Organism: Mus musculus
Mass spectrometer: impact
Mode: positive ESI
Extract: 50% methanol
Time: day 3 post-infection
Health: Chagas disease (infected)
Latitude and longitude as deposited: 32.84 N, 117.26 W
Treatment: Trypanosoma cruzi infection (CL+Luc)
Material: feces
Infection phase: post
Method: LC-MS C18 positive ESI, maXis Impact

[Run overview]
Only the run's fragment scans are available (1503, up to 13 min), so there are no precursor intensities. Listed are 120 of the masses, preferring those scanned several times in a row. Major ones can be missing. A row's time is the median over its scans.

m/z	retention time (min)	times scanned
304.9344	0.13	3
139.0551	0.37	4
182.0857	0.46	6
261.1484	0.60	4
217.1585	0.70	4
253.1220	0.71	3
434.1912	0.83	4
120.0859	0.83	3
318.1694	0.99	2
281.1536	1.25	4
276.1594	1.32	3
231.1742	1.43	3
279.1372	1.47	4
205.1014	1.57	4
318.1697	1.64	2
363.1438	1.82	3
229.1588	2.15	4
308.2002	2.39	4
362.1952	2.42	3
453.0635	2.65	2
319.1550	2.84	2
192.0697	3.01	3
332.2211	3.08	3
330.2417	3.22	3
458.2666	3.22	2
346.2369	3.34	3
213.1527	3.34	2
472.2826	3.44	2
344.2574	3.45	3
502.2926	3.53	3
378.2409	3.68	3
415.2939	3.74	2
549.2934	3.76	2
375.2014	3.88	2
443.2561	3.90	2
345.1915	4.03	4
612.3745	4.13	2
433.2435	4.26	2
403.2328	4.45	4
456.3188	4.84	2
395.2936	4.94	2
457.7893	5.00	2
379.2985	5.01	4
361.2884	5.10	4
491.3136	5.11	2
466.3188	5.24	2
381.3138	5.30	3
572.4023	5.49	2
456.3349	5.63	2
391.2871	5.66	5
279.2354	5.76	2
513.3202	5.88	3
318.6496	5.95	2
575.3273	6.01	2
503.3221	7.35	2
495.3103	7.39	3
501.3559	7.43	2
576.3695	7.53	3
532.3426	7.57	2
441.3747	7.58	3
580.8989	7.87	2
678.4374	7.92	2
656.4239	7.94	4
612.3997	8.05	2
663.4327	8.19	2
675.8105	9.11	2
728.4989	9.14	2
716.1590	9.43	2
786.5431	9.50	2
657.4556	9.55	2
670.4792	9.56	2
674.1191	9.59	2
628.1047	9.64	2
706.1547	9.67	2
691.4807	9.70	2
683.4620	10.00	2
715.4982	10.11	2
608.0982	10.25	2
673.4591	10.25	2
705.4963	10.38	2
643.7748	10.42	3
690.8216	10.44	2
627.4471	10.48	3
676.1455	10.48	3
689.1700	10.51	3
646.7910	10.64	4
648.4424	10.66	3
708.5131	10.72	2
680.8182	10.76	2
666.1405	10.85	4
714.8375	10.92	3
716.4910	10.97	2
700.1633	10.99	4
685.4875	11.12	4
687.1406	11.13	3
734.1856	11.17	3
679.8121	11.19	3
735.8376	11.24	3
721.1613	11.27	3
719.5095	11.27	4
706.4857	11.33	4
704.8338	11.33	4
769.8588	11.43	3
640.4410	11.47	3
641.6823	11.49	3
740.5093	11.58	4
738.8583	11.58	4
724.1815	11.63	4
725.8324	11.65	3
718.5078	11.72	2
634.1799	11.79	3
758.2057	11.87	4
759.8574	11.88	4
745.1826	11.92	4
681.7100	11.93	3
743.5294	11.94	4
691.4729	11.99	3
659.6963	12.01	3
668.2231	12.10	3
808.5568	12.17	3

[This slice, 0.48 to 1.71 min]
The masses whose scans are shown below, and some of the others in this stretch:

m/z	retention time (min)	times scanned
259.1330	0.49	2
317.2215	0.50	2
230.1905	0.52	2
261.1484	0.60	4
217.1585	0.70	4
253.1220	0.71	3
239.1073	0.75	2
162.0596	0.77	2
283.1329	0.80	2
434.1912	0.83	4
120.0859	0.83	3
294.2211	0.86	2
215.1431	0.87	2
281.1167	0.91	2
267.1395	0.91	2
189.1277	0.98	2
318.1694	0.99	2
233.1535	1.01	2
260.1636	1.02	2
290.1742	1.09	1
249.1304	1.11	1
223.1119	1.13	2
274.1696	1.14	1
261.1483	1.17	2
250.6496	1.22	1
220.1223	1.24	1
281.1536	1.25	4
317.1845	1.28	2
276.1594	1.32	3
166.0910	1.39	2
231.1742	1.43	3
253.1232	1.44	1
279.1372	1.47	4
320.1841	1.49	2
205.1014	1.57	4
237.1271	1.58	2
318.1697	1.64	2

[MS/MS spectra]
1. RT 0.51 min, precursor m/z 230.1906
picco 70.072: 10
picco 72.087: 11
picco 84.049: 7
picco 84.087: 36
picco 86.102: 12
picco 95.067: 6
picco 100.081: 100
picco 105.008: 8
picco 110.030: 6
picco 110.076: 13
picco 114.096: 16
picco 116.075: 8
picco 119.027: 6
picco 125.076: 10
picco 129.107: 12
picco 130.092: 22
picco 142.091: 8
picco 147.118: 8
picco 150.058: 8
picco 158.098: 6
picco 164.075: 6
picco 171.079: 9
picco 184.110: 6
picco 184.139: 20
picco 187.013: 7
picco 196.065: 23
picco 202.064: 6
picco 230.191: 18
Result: Low-mass fragments fit 158.098 C11H12N+, 147.118 C11H15+.

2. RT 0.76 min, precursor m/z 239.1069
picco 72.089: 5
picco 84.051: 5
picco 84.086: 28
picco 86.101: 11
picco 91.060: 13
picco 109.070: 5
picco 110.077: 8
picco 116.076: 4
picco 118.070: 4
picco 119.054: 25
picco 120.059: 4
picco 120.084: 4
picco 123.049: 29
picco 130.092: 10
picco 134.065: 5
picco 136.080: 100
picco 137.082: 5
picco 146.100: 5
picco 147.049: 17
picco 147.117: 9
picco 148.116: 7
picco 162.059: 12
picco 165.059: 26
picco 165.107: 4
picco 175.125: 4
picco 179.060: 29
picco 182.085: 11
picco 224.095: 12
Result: Formula candidates: C8H19N2O4S+, score 0.16.

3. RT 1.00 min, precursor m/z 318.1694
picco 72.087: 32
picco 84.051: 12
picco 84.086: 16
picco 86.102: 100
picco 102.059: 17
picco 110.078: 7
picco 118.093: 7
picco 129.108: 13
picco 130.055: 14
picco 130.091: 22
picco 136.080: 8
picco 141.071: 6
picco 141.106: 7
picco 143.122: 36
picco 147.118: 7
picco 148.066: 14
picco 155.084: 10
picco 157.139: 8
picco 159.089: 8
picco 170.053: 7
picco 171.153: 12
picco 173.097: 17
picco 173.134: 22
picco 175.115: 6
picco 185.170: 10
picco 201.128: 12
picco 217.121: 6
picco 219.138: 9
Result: Tentative composition C13H24N3O6+. This scan alone may not settle the call. Much of the strong signal is not assigned to this ion.

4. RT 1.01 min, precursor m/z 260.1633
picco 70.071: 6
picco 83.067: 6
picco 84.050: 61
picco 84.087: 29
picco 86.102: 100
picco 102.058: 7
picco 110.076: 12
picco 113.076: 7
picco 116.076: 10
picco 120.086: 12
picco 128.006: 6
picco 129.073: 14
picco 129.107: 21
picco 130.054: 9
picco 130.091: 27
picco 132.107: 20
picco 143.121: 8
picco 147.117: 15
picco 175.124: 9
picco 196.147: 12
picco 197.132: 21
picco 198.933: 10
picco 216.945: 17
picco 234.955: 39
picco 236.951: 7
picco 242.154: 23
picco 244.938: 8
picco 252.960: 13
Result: Tentative composition C11H22N3O4+. This scan alone may not settle the call. Much of the strong signal is not assigned to this ion.

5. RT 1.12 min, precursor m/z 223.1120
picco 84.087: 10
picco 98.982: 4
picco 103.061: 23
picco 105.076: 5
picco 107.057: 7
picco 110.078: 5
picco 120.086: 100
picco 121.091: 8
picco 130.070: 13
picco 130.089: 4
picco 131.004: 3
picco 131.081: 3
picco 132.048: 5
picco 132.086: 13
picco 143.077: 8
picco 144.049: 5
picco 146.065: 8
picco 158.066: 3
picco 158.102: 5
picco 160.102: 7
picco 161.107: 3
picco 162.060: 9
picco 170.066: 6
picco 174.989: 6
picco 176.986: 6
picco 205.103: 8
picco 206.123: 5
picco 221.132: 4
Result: Formula candidates: C8H19N2O3S+, score 0.62. If right, neutral C8H18N2O3S, [M+H]+. If C8H19N2O3S+: peaks explained: 205.103 C8H17N2O2S+, 170.066 C8H12NOS+, 162.060 C6H12NO2S+, 146.065 C6H12NOS+, 144.049 C6H10NOS+, 132.086 C6H14NS+, 132.048 C5H10NOS+, 130.070 C6H12NS+, 120.086 C5H14NS+.

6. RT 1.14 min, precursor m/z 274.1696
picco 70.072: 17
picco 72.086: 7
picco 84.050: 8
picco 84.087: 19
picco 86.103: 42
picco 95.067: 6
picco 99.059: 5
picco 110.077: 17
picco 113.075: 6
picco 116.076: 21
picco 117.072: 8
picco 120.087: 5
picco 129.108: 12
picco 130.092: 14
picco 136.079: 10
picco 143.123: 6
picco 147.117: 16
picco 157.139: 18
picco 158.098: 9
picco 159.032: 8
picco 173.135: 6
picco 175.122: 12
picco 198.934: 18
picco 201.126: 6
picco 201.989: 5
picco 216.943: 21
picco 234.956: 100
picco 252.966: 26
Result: Likely inorganic or metal-containing ion. This scan alone may not settle the call. Estimated probability 0.71.

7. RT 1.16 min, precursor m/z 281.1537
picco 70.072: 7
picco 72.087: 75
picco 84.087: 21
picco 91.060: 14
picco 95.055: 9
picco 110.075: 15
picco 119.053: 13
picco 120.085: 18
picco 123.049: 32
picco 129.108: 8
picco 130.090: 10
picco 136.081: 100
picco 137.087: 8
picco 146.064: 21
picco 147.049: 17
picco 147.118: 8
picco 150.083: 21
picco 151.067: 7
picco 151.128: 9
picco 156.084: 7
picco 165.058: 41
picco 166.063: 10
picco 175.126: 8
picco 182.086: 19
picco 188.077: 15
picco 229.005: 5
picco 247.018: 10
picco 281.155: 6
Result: Tentative composition C14H21N2O4+. Much of the strong signal is not assigned to this ion.

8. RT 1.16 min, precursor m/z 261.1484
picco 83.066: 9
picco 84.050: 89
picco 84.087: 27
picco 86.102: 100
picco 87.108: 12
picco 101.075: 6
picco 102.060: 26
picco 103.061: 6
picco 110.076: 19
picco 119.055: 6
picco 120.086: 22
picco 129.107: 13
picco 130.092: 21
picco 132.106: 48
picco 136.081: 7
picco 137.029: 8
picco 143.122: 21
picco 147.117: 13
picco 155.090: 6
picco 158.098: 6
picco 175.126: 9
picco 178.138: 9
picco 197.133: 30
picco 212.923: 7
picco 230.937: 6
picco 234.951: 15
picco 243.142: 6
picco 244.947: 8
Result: Tentative composition C11H21N2O5+. This scan alone may not settle the call. Much of the strong signal is not assigned to this ion.

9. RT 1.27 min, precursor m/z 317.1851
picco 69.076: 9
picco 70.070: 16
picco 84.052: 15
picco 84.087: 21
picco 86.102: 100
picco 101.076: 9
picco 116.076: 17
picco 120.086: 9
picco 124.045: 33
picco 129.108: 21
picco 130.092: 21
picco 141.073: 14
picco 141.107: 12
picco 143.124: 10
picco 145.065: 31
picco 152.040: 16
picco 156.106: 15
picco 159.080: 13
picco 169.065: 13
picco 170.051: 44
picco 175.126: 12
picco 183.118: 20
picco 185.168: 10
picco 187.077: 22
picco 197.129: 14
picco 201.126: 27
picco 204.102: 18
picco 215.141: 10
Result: Tentative composition C13H25N4O5+. This spectrum alone may not be enough to confirm it. Much of the strong signal is not assigned to this ion.

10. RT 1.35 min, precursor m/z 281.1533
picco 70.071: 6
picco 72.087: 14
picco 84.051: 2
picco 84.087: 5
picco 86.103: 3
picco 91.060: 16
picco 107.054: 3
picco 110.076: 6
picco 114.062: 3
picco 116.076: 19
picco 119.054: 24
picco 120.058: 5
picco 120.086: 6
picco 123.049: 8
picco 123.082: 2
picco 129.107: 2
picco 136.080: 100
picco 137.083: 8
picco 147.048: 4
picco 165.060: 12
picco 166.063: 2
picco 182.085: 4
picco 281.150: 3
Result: Ion C14H21N2O4+, likely [M+H]+ of C14H20N2O4; structure open. Much of the strong signal is not assigned to this ion.

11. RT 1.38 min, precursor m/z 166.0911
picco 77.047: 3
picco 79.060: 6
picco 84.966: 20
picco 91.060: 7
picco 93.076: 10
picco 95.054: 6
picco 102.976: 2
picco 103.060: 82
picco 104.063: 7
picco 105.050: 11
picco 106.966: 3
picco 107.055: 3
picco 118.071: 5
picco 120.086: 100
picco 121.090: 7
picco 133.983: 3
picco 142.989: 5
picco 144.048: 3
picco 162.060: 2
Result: Formula candidates: C6H16NO2S+, score 0.21. Mass differences fit CH2O2 to 120.086.

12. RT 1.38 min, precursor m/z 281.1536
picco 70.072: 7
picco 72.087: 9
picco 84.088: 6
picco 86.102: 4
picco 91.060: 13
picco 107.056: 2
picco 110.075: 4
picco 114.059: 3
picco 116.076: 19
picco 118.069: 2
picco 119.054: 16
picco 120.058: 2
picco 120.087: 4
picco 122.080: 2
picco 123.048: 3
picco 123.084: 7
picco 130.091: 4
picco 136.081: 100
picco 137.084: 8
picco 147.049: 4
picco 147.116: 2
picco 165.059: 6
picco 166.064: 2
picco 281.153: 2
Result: Ion C14H21N2O4+, likely [M+H]+ of C14H20N2O4; structure open. Much of the strong signal is not assigned to this ion.

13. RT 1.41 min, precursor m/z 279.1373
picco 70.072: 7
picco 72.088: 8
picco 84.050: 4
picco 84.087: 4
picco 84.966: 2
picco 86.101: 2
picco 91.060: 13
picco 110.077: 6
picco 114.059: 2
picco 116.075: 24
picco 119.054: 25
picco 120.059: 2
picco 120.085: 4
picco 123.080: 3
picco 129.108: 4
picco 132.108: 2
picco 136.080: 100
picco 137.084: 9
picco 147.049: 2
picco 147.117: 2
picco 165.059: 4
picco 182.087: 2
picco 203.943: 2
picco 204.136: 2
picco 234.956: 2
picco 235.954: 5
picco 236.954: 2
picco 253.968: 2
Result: Tentative composition C14H19N2O4+. This scan alone may not settle the call. Much of the strong signal is not assigned to this ion.

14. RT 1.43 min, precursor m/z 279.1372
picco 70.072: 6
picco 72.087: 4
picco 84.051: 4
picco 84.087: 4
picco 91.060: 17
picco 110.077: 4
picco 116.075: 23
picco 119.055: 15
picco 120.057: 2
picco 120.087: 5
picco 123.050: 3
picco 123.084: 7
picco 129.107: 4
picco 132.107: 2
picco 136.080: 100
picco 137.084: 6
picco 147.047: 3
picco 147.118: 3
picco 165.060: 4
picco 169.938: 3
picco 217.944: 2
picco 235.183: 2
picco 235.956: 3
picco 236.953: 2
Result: Tentative composition C14H19N2O4+. This scan alone may not settle the call. Much of the strong signal is not assigned to this ion.

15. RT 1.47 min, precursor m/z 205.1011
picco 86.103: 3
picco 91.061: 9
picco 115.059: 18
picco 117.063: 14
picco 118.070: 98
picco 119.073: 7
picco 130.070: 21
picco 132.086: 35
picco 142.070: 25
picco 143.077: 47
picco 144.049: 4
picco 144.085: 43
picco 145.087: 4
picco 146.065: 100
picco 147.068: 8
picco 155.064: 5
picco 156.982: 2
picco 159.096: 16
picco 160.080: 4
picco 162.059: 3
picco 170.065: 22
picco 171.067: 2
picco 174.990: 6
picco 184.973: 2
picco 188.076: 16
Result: Ion C11H13N2O2+, likely [M+H]+ of C11H12N2O2; structure open. Much of the strong signal is not assigned to this ion.

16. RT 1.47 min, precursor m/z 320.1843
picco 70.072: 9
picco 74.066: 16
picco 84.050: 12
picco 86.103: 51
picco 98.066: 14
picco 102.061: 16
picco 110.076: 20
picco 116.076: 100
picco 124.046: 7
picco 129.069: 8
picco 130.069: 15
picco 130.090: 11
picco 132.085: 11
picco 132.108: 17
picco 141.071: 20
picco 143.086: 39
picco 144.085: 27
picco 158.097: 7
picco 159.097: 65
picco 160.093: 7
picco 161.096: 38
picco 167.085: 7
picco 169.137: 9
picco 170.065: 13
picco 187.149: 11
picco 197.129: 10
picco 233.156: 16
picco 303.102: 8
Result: Tentative composition C13H26N3O6+. This scan alone may not settle the call. Much of the strong signal is not assigned to this ion.

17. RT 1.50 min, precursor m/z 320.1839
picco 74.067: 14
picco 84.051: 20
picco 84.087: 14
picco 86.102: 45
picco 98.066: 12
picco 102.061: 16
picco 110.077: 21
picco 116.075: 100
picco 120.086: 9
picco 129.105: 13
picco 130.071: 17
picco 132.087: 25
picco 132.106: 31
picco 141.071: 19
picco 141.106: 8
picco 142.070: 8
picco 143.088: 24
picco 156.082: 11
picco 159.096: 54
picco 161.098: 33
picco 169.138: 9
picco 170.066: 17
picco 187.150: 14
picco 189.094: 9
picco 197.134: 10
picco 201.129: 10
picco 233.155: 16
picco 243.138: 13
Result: Low-mass fragments fit 156.082 C11H10N+.

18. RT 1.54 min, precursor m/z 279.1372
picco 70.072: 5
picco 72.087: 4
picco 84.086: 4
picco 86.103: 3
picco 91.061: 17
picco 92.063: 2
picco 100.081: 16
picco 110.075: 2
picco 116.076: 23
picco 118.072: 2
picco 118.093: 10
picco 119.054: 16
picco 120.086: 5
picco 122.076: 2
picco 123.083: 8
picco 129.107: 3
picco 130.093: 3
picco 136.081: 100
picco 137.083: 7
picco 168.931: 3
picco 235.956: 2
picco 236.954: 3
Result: Tentative composition C14H19N2O4+. This scan alone may not settle the call. Much of the strong signal is not assigned to this ion.

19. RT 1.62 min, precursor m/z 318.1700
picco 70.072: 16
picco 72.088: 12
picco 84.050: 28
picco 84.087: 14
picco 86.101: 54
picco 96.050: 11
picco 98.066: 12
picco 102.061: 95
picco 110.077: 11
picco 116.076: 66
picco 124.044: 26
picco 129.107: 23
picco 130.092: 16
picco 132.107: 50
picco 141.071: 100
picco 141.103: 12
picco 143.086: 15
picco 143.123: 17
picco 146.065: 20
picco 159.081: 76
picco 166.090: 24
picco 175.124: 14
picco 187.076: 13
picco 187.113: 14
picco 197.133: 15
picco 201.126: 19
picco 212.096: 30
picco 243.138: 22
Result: Mass differences fit C2H5NO2 to 243.138. Low-mass fragments fit 141.071 C11H9+.

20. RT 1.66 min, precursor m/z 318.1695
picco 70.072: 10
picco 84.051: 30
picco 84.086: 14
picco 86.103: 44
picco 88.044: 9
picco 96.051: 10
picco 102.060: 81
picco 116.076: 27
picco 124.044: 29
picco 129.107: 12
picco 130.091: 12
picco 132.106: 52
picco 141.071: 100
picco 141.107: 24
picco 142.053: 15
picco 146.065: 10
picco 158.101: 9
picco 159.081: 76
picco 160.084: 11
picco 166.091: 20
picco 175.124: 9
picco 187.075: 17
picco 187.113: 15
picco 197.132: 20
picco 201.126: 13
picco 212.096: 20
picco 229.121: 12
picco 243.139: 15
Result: Tentative composition C13H24N3O6+. This scan alone may not settle the call. Much of the strong signal is not assigned to this ion.

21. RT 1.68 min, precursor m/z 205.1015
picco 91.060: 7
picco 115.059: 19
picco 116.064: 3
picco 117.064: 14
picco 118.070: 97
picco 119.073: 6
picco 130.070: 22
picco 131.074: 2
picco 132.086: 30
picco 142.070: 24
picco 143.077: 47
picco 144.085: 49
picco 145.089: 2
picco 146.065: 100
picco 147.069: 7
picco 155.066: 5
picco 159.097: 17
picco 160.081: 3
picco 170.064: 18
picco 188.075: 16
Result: Formula candidates: C8H17N2O2S+, score 0.90. If right, neutral C8H16N2O2S, [M+H]+. If C8H17N2O2S+: assigned ions: 188.075 C8H14NO2S+, 170.064 C8H12NOS+, 159.097 C7H15N2S+, 155.066 C7H11N2S+, 146.065 C6H12NOS+, 144.085 C7H14NS+, 142.070 C7H12NS+, 132.086 C6H14NS+, 130.070 C6H12NS+, 118.070 C5H12NS+, 115.059 C6H11S+. Mass differences fit NH3 to 188.075, H2O + NH3 to 170.064, CH2O2 to 159.097, C2H5NO2 to 130.070.

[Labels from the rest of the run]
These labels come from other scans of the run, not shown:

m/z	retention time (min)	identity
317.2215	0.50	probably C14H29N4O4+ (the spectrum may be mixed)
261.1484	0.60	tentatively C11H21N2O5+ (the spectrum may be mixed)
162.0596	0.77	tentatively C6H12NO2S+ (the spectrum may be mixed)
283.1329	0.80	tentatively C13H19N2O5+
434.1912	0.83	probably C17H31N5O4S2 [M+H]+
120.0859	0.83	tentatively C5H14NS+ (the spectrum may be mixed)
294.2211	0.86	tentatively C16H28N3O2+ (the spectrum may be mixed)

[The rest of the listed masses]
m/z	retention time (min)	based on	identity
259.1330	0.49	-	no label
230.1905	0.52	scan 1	no label
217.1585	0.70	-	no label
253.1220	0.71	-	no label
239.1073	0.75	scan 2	no label
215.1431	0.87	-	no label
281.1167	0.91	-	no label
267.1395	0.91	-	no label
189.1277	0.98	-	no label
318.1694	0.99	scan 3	tentatively C13H24N3O6+ (the spectrum may be mixed)
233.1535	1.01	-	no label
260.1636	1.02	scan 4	tentatively C11H22N3O4+ (the spectrum may be mixed)
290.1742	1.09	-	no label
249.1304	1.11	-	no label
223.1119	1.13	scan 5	no label
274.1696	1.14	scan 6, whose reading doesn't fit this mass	no label
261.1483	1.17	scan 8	tentatively C11H21N2O5+ (the spectrum may be mixed)
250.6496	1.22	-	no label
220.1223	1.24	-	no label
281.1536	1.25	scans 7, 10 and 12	probably C14H20N2O4 [M+H]+ (the spectrum may be mixed)
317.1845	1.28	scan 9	tentatively C13H25N4O5+ (the spectrum may be mixed)
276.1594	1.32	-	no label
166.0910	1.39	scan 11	no label
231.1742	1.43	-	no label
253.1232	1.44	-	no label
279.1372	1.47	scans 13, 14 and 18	tentatively C14H19N2O4+ (the spectrum may be mixed)
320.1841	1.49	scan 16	tentatively C13H26N3O6+ (the spectrum may be mixed)
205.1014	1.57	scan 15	probably C11H12N2O2 [M+H]+ (the spectrum may be mixed)
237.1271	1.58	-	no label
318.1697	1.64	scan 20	tentatively C13H24N3O6+ (the spectrum may be mixed)